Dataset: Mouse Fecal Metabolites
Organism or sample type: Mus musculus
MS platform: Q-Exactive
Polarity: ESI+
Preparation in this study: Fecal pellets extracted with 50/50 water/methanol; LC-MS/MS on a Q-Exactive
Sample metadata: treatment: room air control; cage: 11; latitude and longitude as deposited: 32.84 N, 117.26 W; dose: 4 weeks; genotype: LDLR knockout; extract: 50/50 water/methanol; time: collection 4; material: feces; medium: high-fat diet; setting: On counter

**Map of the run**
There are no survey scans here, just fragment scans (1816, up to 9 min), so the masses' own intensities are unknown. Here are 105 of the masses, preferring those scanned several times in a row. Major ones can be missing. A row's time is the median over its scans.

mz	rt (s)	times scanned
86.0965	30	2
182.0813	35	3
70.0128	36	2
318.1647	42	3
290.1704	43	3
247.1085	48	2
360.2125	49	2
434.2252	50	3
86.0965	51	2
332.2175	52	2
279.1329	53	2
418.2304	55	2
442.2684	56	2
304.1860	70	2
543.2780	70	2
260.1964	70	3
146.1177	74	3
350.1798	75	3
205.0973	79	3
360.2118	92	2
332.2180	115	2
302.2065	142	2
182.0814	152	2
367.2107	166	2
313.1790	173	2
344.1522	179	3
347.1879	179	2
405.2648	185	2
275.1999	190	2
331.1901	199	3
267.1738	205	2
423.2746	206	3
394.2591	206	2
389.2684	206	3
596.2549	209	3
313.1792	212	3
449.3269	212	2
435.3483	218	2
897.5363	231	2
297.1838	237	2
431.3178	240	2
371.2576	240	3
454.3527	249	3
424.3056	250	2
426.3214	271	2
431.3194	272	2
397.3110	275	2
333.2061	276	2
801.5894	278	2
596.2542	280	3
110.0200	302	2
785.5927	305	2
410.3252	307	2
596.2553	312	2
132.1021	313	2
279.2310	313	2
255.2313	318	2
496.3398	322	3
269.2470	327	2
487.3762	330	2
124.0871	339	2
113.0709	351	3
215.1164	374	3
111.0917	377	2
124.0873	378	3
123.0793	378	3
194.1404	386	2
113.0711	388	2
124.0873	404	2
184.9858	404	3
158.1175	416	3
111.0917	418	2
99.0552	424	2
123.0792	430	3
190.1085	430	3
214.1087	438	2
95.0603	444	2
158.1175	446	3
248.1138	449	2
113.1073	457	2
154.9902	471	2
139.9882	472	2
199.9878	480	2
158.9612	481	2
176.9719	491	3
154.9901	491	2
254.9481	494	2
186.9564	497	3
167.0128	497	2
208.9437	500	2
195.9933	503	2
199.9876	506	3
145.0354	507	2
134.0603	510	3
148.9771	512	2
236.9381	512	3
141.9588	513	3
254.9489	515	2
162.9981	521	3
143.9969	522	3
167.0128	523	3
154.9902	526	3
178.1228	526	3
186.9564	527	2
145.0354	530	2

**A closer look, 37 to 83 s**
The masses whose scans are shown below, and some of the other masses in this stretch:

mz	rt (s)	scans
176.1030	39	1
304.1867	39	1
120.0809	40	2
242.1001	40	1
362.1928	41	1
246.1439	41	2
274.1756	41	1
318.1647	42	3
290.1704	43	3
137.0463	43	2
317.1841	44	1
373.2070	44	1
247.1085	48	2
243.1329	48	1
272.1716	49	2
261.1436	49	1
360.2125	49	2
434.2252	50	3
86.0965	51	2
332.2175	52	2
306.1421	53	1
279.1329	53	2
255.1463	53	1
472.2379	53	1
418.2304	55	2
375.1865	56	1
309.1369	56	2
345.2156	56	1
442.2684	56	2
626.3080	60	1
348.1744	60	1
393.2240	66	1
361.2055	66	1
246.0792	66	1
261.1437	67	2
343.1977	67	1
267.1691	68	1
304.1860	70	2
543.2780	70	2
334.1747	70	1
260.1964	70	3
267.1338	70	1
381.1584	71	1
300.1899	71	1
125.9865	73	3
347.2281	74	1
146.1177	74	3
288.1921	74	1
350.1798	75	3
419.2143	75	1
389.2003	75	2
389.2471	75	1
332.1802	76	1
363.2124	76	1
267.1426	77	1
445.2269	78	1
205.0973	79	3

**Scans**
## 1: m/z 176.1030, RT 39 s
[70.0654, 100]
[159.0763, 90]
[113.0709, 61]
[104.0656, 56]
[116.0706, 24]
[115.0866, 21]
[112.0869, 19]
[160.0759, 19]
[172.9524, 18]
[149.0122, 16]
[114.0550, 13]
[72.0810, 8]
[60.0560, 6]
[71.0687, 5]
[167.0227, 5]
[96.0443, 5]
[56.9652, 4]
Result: Ion C6H14N3O3+, likely [M+H]+ of C6H13N3O3; structure open. (p = 0.97). Likely class: Carboxylic acids and derivatives.
Possible structures for C6H13N3O3 [M+H]+ (probability): Citrulline, NC(=O)NCCCC(N)C(=O)O, p=0.38; 5-Guanidino-2-hydroxypentanoic acid, N=C(N)NCCCC(O)C(=O)O, p=0.05; other, p=0.57
Fragment ions: 70.0654 = C4H8N+; 72.0810 = C4H10N+; 96.0443 = C5H6NO+; 112.0869 = C5H10N3+ (loss of CH2O2 + H2O); 113.0709 = C5H9N2O+ (loss of CH5NO2); 114.0550 = C5H8NO2+ (loss of CH6N2O); 115.0866 = C5H11N2O+ (loss of CH3NO2); 116.0706 = C5H10NO2+ (loss of CH4N2O); 159.0763 = C6H11N2O3+ (loss of NH3)

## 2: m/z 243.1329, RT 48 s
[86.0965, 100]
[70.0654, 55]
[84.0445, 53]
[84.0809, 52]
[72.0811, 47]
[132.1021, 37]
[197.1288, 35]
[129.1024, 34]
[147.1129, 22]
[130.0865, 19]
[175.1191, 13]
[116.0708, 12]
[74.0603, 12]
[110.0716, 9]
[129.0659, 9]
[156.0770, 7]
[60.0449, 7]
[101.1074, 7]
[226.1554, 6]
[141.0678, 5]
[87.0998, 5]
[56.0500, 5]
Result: Ion formula C11H19N2O4+; adduct and structure open. (p = 1.00). Likely class: Carboxylic acids and derivatives. May be an in-source fragment.
Fragment ions: 56.0500 = C3H6N+; 60.0449 = C2H6NO+; 70.0654 = C4H8N+; 72.0811 = C4H10N+; 74.0603 = C3H8NO+; 84.0445 = C4H6NO+; 84.0809 = C5H10N+; 86.0965 = C5H12N+; 101.1074 = C5H13N2+; 116.0708 = C5H10NO2+; 129.0659 = C5H9N2O2+; 129.1024 = C6H13N2O+; 130.0865 = C6H12NO2+; 132.1021 = C6H14NO2+; 147.1129 = C6H15N2O2+ (loss of C5H4O2); 197.1288 = C10H17N2O2+ (loss of CH2O2)

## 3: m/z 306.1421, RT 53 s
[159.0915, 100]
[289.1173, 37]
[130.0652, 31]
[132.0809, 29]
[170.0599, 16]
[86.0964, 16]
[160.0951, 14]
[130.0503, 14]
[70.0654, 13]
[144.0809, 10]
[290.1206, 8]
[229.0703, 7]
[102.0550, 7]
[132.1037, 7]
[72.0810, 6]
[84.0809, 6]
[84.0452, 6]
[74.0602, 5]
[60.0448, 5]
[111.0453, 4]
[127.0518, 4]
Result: Ion C15H20N3O4+, likely [M+H]+ of C15H19N3O4; structure open. (p = 0.77).
Fragment ions: 60.0448 = C2H6NO+; 70.0654 = C4H8N+; 72.0810 = C4H10N+; 74.0602 = C3H8NO+; 84.0452 = C4H6NO+; 84.0809 = C5H10N+; 86.0964 = C5H12N+; 102.0550 = C4H8NO2+; 111.0453 = C6H7O2+; 130.0503 = C5H8NO3+; 130.0652 = C9H8N+; 132.0809 = C9H10N+; 144.0809 = C10H10N+; 159.0915 = C10H11N2+; 170.0599 = C11H8NO+; 289.1173 = C15H17N2O4+ (loss of NH3)

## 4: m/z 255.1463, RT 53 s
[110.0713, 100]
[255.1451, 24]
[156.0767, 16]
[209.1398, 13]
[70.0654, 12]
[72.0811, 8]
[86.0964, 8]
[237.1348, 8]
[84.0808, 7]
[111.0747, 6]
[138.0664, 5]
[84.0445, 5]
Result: Ion formula C11H19N4O3+; adduct and structure open. (p = 1.00). Likely class: Carboxylic acids and derivatives.
Fragment ions: 70.0654 = C4H8N+; 72.0811 = C4H10N+; 84.0445 = C4H6NO+; 84.0808 = C5H10N+; 86.0964 = C5H12N+; 110.0713 = C5H8N3+; 138.0664 = C6H8N3O+; 156.0767 = C6H10N3O2+ (loss of C5H9NO); 209.1398 = C10H17N4O+ (loss of CH2O2); 237.1348 = C11H17N4O2+ (loss of H2O); 255.1451 = precursor

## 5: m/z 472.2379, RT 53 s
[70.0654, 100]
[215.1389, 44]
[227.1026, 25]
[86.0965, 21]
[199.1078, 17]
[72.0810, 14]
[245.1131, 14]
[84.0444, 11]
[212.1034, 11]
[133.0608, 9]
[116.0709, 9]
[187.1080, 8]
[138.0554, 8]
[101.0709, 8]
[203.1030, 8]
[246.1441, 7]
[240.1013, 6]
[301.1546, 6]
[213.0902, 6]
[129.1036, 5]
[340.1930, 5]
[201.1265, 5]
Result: Ion C20H34N5O8+, likely [M+H]+ of C20H33N5O8; structure open. (p = 0.95).
Fragment ions: 70.0654 = C4H8N+; 72.0810 = C4H10N+; 84.0444 = C4H6NO+; 86.0965 = C5H12N+; 101.0709 = C4H9N2O+; 116.0709 = C5H10NO2+; 133.0608 = C4H9N2O3+; 138.0554 = C7H8NO2+; 187.1080 = C8H15N2O3+; 199.1078 = C9H15N2O3+; 201.1265 = C14H17O+; 203.1030 = C8H15N2O4+; 212.1034 = C9H14N3O3+; 213.0902 = C14H13O2+; 215.1389 = C10H19N2O3+; 227.1026 = C10H15N2O4+; 240.1013 = C15H14NO2+; 245.1131 = C10H17N2O5+; 246.1441 = C10H20N3O4+; 301.1546 = C17H21N2O3+

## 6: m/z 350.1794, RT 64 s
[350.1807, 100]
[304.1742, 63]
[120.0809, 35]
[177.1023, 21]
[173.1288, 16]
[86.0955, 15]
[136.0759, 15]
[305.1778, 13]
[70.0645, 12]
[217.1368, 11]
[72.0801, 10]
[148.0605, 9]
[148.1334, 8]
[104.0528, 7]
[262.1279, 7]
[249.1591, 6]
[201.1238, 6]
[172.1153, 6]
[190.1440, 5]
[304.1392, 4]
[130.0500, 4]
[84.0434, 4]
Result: Tentative composition C15H28NO8+. This scan alone may not settle the call. (p = 0.64).
Fragment ions: 70.0645 = C4H8N+; 72.0801 = C4H10N+; 84.0434 = C4H6NO+; 86.0955 = C5H12N+; 120.0809 = C8H10N+; 130.0500 = C5H8NO3+; 136.0759 = C8H10NO+; 148.0605 = C5H10NO4+; 148.1334 = C7H18NO2+; 190.1440 = C9H20NO3+; 262.1279 = C11H20NO6+ (loss of C4H8O2); 304.1392 = C13H22NO7+ (loss of C2H6O); 304.1742 = C14H26NO6+ (loss of CH2O2); 350.1807 = precursor

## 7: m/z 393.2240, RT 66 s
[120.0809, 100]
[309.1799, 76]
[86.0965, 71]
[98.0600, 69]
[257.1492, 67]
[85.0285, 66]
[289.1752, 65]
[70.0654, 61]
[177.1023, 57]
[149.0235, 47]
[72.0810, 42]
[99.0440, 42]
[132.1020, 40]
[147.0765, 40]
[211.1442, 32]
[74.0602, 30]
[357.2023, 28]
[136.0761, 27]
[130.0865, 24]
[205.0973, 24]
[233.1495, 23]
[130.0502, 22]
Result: Tentative composition C17H33N2O8+. This scan alone may not settle the call. (p = 0.72).
Fragment ions: 70.0654 = C4H8N+; 72.0810 = C4H10N+; 74.0602 = C3H8NO+; 85.0285 = C4H5O2+; 86.0965 = C5H12N+; 98.0600 = C5H8NO+; 99.0440 = C5H7O2+; 120.0809 = C8H10N+; 130.0502 = C5H8NO3+; 130.0865 = C6H12NO2+; 132.1020 = C6H14NO2+; 136.0761 = C8H10NO+; 147.0765 = C5H11N2O3+; 149.0235 = C8H5O3+; 177.1023 = C10H13N2O+; 205.0973 = C11H13N2O2+; 211.1442 = C11H19N2O2+; 233.1495 = C10H21N2O4+; 257.1492 = C12H21N2O4+; 289.1752 = C13H25N2O5+; 309.1799 = C16H25N2O4+; 357.2023 = C17H29N2O6+ (loss of 2 H2O)

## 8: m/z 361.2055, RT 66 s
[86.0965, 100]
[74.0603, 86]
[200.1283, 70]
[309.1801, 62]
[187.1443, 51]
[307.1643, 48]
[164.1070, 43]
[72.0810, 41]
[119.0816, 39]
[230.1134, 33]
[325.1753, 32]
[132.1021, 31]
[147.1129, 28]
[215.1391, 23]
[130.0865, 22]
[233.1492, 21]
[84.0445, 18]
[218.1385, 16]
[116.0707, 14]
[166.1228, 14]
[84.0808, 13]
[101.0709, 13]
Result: Tentative composition C15H29N4O6+. This scan alone may not settle the call. (p = 0.69).
Fragment ions: 72.0810 = C4H10N+; 74.0603 = C3H8NO+; 84.0445 = C4H6NO+; 84.0808 = C5H10N+; 86.0965 = C5H12N+; 101.0709 = C4H9N2O+; 116.0707 = C5H10NO2+; 119.0816 = C4H11N2O2+; 130.0865 = C6H12NO2+; 132.1021 = C6H14NO2+; 147.1129 = C6H15N2O2+; 164.1070 = C10H14NO+; 166.1228 = C10H16NO+; 187.1443 = C9H19N2O2+; 200.1283 = C10H18NO3+; 215.1391 = C10H19N2O3+; 218.1385 = C10H20NO4+; 230.1134 = C9H16N3O4+; 233.1492 = C10H21N2O4+

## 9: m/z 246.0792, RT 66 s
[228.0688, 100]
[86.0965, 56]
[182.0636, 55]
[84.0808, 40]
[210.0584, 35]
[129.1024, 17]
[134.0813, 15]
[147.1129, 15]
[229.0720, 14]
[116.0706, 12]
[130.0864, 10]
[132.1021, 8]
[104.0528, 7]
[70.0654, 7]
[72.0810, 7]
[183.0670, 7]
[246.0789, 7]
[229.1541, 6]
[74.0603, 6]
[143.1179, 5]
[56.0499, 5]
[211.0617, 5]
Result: Tentative composition C10H16NO4S+. (p = 0.54).
Fragment ions: 56.0499 = C3H6N+; 70.0654 = C4H8N+; 72.0810 = C4H10N+; 74.0603 = C3H8NO+; 84.0808 = C5H10N+; 86.0965 = C5H12N+; 104.0528 = C4H10NS+; 116.0706 = C5H10NO2+; 130.0864 = C6H12NO2+; 132.1021 = C6H14NO2+; 134.0813 = C5H12NO3+; 182.0636 = C9H12NOS+ (loss of CH2O2 + H2O); 210.0584 = C10H12NO2S+ (loss of 2 H2O); 228.0688 = C10H14NO3S+ (loss of H2O); 246.0789 = precursor

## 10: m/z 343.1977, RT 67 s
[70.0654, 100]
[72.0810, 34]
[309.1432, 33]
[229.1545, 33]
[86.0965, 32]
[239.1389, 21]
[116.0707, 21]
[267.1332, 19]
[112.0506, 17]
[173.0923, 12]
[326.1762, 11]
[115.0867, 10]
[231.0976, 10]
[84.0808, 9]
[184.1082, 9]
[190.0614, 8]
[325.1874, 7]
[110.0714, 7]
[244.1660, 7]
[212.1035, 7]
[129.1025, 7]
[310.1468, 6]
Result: Tentatively Asn-Pro-Ile, CCC(C)C(NC(=O)C1CCCN1C(=O)C(N)CC(N)=O)C(=O)O or a related isomer (C15H26N4O5, [M+H]+). (p = 0.52).
Possible structures for C15H26N4O5 [M+H]+ (probability): Asn-Pro-Ile, CCC(C)C(NC(=O)C1CCCN1C(=O)C(N)CC(N)=O)C(=O)O, p=0.14; Asn-Pro-Leu, CC(C)CC(NC(=O)C1CCCN1C(=O)C(N)CC(N)=O)C(=O)O, p=0.08; other, p=0.78
Fragment ions: 70.0654 = C4H8N+; 72.0810 = C4H10N+; 84.0808 = C5H10N+; 86.0965 = C5H12N+; 110.0714 = C5H8N3+; 112.0506 = C4H6N3O+; 115.0867 = C5H11N2O+; 116.0707 = C5H10NO2+; 129.1025 = C6H13N2O+; 173.0923 = C7H13N2O3+; 184.1082 = C8H14N3O2+; 212.1035 = C9H14N3O3+; 229.1545 = C11H21N2O3+; 231.0976 = C9H15N2O5+; 239.1389 = C12H19N2O3+; 244.1660 = C11H22N3O3+ (loss of C4H5NO2); 267.1332 = C13H19N2O4+ (loss of C2H8N2O); 325.1874 = C15H25N4O4+ (loss of H2O)

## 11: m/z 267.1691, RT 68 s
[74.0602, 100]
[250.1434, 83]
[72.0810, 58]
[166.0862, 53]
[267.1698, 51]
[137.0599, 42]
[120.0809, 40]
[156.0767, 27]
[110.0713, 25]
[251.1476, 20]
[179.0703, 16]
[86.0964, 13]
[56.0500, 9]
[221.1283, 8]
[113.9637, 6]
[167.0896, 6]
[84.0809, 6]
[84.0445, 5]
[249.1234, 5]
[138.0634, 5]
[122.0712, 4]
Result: [M+H]+ of C14H22N2O3; best candidate, uncertain: COc1cc(CCC(=O)NCCCCN)ccc1O. (p = 0.51). Likely class: Phenols.
Possible structures for C14H22N2O3 [M+H]+ (probability): COc1cc(CCC(=O)NCCCCN)ccc1O, p=0.51; COc1ccc(CCC(=O)NCCCCN)cc1O (in silico), p=0.04; other, p=0.45
Fragment ions: 56.0500 = C3H6N+; 72.0810 = C4H10N+; 74.0602 = C3H8NO+; 84.0445 = C4H6NO+; 84.0809 = C5H10N+; 86.0964 = C5H12N+; 120.0809 = C8H10N+; 137.0599 = C8H9O2+; 166.0862 = C9H12NO2+; 179.0703 = C10H11O3+ (loss of C4H12N2); 221.1283 = C12H17N2O2+ (loss of C2H6O); 250.1434 = C14H20NO3+ (loss of NH3); 267.1698 = precursor

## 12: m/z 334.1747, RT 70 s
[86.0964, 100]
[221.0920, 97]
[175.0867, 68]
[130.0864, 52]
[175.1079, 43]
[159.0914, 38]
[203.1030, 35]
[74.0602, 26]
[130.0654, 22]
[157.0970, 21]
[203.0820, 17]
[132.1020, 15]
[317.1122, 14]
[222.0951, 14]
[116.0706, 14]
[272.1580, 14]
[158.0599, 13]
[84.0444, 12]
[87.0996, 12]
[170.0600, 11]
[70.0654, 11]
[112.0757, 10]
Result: Ion C17H24N3O4+, likely [M+H]+ of C17H23N3O4; structure open. This scan alone may not settle the call. (p = 0.71).
Possible structures for C17H23N3O4 [M+H]+ (probability): CC(C)CC(NC(=O)C(N)CC1C(=O)Nc2ccccc21)C(=O)O, p=0.09; CC(C)CC(N)C(=O)NC(CC1C(=O)Nc2ccccc21)C(=O)O (in silico), p=0.05; other, p=0.86
Fragment ions: 70.0654 = C4H8N+; 74.0602 = C3H8NO+; 84.0444 = C4H6NO+; 86.0964 = C5H12N+; 112.0757 = C6H10NO+; 116.0706 = C5H10NO2+; 130.0654 = C9H8N+; 130.0864 = C6H12NO2+; 132.1020 = C6H14NO2+; 157.0970 = C7H13N2O2+; 158.0599 = C10H8NO+; 159.0914 = C10H11N2+; 170.0600 = C11H8NO+; 175.0867 = C10H11N2O+; 175.1079 = C7H15N2O3+; 203.0820 = C11H11N2O2+; 203.1030 = C8H15N2O4+; 221.0920 = C11H13N2O3+

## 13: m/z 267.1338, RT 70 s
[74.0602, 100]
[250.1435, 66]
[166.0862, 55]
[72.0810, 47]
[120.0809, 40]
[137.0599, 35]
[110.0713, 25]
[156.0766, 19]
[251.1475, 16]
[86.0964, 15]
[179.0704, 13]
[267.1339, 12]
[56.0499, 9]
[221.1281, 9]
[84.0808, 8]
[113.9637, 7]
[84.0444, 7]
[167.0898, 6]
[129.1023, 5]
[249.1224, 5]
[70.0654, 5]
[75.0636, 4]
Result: Likely H-Thr-Phe-OH, CC(O)C(N)C(=O)NC(Cc1ccccc1)C(=O)O or a close isomer (C13H18N2O4, [M+H]+). (p = 0.79). Likely class: Carboxylic acids and derivatives.
Fragment ions: 56.0499 = C3H6N+; 70.0654 = C4H8N+; 72.0810 = C4H10N+; 74.0602 = C3H8NO+; 84.0444 = C4H6NO+; 84.0808 = C5H10N+; 86.0964 = C5H12N+; 120.0809 = C8H10N+; 129.1023 = C6H13N2O+; 137.0599 = C8H9O2+; 166.0862 = C9H12NO2+; 179.0704 = C10H11O3+ (loss of C3H8N2O); 221.1281 = C12H17N2O2+ (loss of CH2O2); 249.1224 = C13H17N2O3+ (loss of H2O); 267.1339 = precursor

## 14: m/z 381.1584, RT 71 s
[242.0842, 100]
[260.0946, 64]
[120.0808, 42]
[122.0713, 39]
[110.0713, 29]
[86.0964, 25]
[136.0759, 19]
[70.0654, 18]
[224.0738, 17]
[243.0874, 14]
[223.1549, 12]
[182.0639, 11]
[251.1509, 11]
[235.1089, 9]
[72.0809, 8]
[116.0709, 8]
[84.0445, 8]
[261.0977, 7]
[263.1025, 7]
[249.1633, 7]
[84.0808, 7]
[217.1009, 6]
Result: Small ions: 120.0808 C8H10N+, 116.0709 C5H10NO2+, 86.0964 C5H12N+, 84.0808 C5H10N+, 84.0445 C4H6NO+, 72.0809 C4H10N+, 70.0654 C4H8N+. Commonly read as 120.0808 (phenylalanine immonium), 86.0964 (leucine or isoleucine immonium), 70.0654 (proline immonium), though other structures fit. No confident formula. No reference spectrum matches.

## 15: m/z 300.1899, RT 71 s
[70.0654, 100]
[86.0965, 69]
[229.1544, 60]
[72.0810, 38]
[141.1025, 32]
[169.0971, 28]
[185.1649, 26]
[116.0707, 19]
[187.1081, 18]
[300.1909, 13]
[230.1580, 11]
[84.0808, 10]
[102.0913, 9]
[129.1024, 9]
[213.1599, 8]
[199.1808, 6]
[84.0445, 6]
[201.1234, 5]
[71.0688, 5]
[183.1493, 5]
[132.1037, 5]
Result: Tentatively Ala-Pro-Ile, CCC(C)C(NC(=O)C1CCCN1C(=O)C(C)N)C(=O)O or a related isomer (C14H25N3O4, [M+H]+). (p = 0.51). Likely class: Carboxylic acids and derivatives.
Possible structures for C14H25N3O4 [M+H]+ (probability): Ala-Pro-Ile, CCC(C)C(NC(=O)C1CCCN1C(=O)C(C)N)C(=O)O, p=0.11; Ala-Pro-Leu, CC(C)CC(NC(=O)C1CCCN1C(=O)C(C)N)C(=O)O, p=0.05; other, p=0.84
Fragment ions: 70.0654 = C4H8N+; 72.0810 = C4H10N+; 84.0445 = C4H6NO+; 84.0808 = C5H10N+; 86.0965 = C5H12N+; 102.0913 = C5H12NO+; 116.0707 = C5H10NO2+; 129.1024 = C6H13N2O+; 141.1025 = C7H13N2O+; 169.0971 = C8H13N2O2+; 183.1493 = C10H19N2O+; 185.1649 = C10H21N2O+; 187.1081 = C8H15N2O3+; 199.1808 = C11H23N2O+; 201.1234 = C9H17N2O3+ (loss of C5H9NO); 213.1599 = C11H21N2O2+ (loss of C3H5NO2); 229.1544 = C11H21N2O3+ (loss of C3H5NO); 300.1909 = precursor

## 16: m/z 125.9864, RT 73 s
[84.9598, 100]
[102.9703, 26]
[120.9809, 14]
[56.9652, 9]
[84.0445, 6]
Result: Probably not a sample metabolite as such: calcium adduct ion, CaC3H4NO2+. (p = 0.65)

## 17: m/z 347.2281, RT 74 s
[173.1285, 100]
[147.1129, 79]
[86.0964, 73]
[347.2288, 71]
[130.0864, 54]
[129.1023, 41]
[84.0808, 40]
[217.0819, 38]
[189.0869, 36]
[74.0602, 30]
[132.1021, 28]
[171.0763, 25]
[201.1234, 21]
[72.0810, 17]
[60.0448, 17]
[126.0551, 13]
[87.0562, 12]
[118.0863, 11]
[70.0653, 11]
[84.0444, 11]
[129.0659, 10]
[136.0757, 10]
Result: Ion C15H31N4O5+, likely [M+H]+ of C15H30N4O5; structure open. (p = 0.72).
Fragment ions: 60.0448 = C2H6NO+; 70.0653 = C4H8N+; 72.0810 = C4H10N+; 74.0602 = C3H8NO+; 84.0444 = C4H6NO+; 84.0808 = C5H10N+; 86.0964 = C5H12N+; 87.0562 = C3H7N2O+; 118.0863 = C5H12NO2+; 126.0551 = C6H8NO2+; 129.0659 = C5H9N2O2+; 129.1023 = C6H13N2O+; 130.0864 = C6H12NO2+; 132.1021 = C6H14NO2+; 136.0757 = C8H10NO+; 147.1129 = C6H15N2O2+; 171.0763 = C7H11N2O3+; 173.1285 = C8H17N2O2+; 189.0869 = C7H13N2O4+; 201.1234 = C9H17N2O3+; 217.0819 = C8H13N2O5+; 347.2288 = precursor

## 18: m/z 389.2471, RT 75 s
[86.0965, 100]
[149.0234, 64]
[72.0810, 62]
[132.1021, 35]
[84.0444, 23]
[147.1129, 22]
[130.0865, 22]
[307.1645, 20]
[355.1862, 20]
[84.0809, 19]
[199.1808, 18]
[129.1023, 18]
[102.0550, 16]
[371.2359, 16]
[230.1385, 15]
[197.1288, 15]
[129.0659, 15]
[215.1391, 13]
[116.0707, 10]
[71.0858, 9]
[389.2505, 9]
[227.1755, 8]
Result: Mass differences fit H2O to 371.2359. Tentative formulas, best first: C19H37N2O4S+, score 0.63. Top candidate: [M+H]+ of C19H36N2O4S. If C19H37N2O4S+: peaks explained: 371.2359 C19H35N2O3S+, 230.1385 C11H20NO4+, 227.1755 C12H23N2O2+, 215.1391 C10H19N2O3+, 199.1808 C11H23N2O+, 197.1288 C10H17N2O2+, 149.0234 C8H5O3+, 147.1129 C6H15N2O2+, 132.1021 C6H14NO2+, 130.0865 C6H12NO2+, 129.1023 C6H13N2O+, 129.0659 C5H9N2O2+, 116.0707 C5H10NO2+, 102.0550 C4H8NO2+, 86.0965 C5H12N+, 84.0809 C5H10N+, 84.0444 C4H6NO+, 72.0810 C4H10N+, 71.0858 C5H11+. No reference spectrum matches.

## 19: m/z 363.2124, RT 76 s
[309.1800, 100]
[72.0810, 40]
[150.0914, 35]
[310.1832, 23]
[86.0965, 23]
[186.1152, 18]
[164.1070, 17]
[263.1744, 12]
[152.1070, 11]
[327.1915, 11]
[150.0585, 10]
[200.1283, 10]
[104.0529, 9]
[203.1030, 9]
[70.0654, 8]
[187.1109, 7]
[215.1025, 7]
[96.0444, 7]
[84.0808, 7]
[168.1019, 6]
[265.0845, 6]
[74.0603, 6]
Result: Ion C16H31N2O7+, likely [M+H]+ of C16H30N2O7; structure open. (p = 0.83).
Fragment ions: 70.0654 = C4H8N+; 72.0810 = C4H10N+; 74.0603 = C3H8NO+; 84.0808 = C5H10N+; 86.0965 = C5H12N+; 96.0444 = C5H6NO+; 150.0914 = C9H12NO+; 152.1070 = C9H14NO+; 164.1070 = C10H14NO+; 168.1019 = C9H14NO2+; 187.1109 = C13H15O+; 200.1283 = C10H18NO3+; 203.1030 = C8H15N2O4+; 215.1025 = C9H15N2O4+; 263.1744 = C15H23N2O2+; 309.1800 = C16H25N2O4+ (loss of 3 H2O); 327.1915 = C16H27N2O5+ (loss of 2 H2O)

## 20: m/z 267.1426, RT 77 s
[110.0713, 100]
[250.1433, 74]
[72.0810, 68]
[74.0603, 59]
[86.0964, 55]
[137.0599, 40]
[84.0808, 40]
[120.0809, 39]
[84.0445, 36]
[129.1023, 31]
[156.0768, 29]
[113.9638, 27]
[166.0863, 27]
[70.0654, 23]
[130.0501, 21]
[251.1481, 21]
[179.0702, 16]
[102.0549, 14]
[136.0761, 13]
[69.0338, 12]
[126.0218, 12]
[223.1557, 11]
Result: Ion C10H20N4NaO3+, likely [M+Na]+ of C10H20N4O3; structure open. (p = 0.82). Likely class: Carboxylic acids and derivatives. This ion alone may not settle the call.
Fragment ions: 69.0338 = C4H5O+; 70.0654 = C4H8N+; 72.0810 = C4H10N+; 74.0603 = C3H8NO+; 84.0445 = C4H6NO+; 84.0808 = C5H10N+; 86.0964 = C5H12N+; 102.0549 = C4H8NO2+; 110.0713 = C5H8N3+; 120.0809 = C8H10N+; 129.1023 = C6H13N2O+; 130.0501 = C5H8NO3+; 136.0761 = C8H10NO+; 137.0599 = C8H9O2+; 156.0768 = C6H10N3O2+; 166.0863 = C9H12NO2+

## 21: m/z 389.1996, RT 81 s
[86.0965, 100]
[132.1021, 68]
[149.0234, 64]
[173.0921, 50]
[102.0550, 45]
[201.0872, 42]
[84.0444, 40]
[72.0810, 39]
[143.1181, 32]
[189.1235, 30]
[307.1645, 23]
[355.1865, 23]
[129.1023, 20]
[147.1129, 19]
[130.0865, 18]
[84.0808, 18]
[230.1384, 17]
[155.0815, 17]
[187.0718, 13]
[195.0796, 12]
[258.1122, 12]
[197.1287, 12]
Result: Tentative composition C16H29N4O7+. This scan alone may not settle the call. (p = 0.68).
Fragment ions: 72.0810 = C4H10N+; 84.0444 = C4H6NO+; 84.0808 = C5H10N+; 86.0965 = C5H12N+; 102.0550 = C4H8NO2+; 129.1023 = C6H13N2O+; 130.0865 = C6H12NO2+; 132.1021 = C6H14NO2+; 143.1181 = C7H15N2O+; 147.1129 = C6H15N2O2+; 149.0234 = C8H5O3+; 155.0815 = C7H11N2O2+; 173.0921 = C7H13N2O3+; 187.0718 = C7H11N2O4+; 189.1235 = C8H17N2O3+; 195.0796 = C14H11O+; 197.1287 = C10H17N2O2+; 201.0872 = C8H13N2O4+; 230.1384 = C11H20NO4+; 258.1122 = C15H16NO3+

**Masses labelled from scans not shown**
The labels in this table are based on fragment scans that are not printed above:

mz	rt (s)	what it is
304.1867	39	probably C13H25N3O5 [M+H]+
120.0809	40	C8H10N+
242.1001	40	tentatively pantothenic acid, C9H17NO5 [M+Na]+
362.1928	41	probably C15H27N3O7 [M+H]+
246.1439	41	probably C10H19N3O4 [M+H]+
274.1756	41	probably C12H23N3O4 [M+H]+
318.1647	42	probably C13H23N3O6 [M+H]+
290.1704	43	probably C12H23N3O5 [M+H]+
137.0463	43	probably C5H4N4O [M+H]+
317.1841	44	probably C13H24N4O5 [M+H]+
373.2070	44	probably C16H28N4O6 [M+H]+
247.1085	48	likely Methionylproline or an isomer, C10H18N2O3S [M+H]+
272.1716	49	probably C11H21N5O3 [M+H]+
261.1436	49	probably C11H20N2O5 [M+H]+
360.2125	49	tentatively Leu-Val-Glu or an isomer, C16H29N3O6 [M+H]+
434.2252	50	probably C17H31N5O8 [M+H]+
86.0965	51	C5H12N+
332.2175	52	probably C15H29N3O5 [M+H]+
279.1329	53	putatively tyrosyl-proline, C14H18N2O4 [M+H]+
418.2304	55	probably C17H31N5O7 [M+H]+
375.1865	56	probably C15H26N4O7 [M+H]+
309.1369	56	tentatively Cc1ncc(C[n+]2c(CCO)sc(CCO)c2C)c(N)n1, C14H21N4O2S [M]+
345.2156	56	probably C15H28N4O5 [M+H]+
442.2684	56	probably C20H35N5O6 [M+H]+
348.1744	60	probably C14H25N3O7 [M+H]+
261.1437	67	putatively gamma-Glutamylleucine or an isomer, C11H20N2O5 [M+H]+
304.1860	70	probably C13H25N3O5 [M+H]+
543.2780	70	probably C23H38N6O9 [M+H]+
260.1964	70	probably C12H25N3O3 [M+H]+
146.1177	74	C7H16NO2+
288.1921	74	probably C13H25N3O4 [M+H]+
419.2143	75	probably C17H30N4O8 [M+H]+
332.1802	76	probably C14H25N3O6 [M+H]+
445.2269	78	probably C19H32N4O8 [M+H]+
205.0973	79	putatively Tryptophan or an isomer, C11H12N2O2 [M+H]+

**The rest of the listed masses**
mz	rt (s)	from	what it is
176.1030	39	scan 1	probably C6H13N3O3 [M+H]+
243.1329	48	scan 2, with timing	probably [M+H-H2O]+ of the molecule that gives 261.1436 (C11H20N2O5)
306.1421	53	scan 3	probably C15H19N3O4 [M+H]+
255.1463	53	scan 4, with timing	probably [M+H-NH3]+ of the molecule that gives 272.1716 (C11H21N5O3)
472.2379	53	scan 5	probably C20H33N5O8 [M+H]+
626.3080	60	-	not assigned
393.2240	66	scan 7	tentatively C17H33N2O8+
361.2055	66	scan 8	tentatively C15H29N4O6+
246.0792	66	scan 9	tentatively C10H16NO4S+
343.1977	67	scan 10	tentatively Asn-Pro-Ile or an isomer, C15H26N4O5 [M+H]+
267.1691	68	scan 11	tentatively COc1cc(CCC(=O)NCCCCN)ccc1O, C14H22N2O3 [M+H]+
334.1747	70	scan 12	probably C17H23N3O4 [M+H]+
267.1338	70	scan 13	likely H-Thr-Phe-OH or an isomer, C13H18N2O4 [M+H]+
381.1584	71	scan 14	not assigned
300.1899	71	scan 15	tentatively Ala-Pro-Ile or an isomer, C14H25N3O4 [M+H]+
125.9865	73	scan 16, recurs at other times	probably a calcium adduct ion (perhaps background, or a peak's tail)
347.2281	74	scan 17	probably C15H30N4O5 [M+H]+
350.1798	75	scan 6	tentatively C15H28NO8+
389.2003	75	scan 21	tentatively C16H29N4O7+
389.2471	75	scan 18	not assigned
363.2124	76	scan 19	probably C16H30N2O7 [M+H]+
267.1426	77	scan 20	probably C10H20N4O3 [M+Na]+

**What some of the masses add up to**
- At 49 s, 2 masses probably come from one molecule, C11H21N5O3: 272.1716 [M+H]+ and 255.1463 [M+H-NH3]+.
- At 49 s, 2 masses probably come from one molecule, C11H20N2O5: 261.1436 [M+H]+ and 243.1329 [M+H-H2O]+.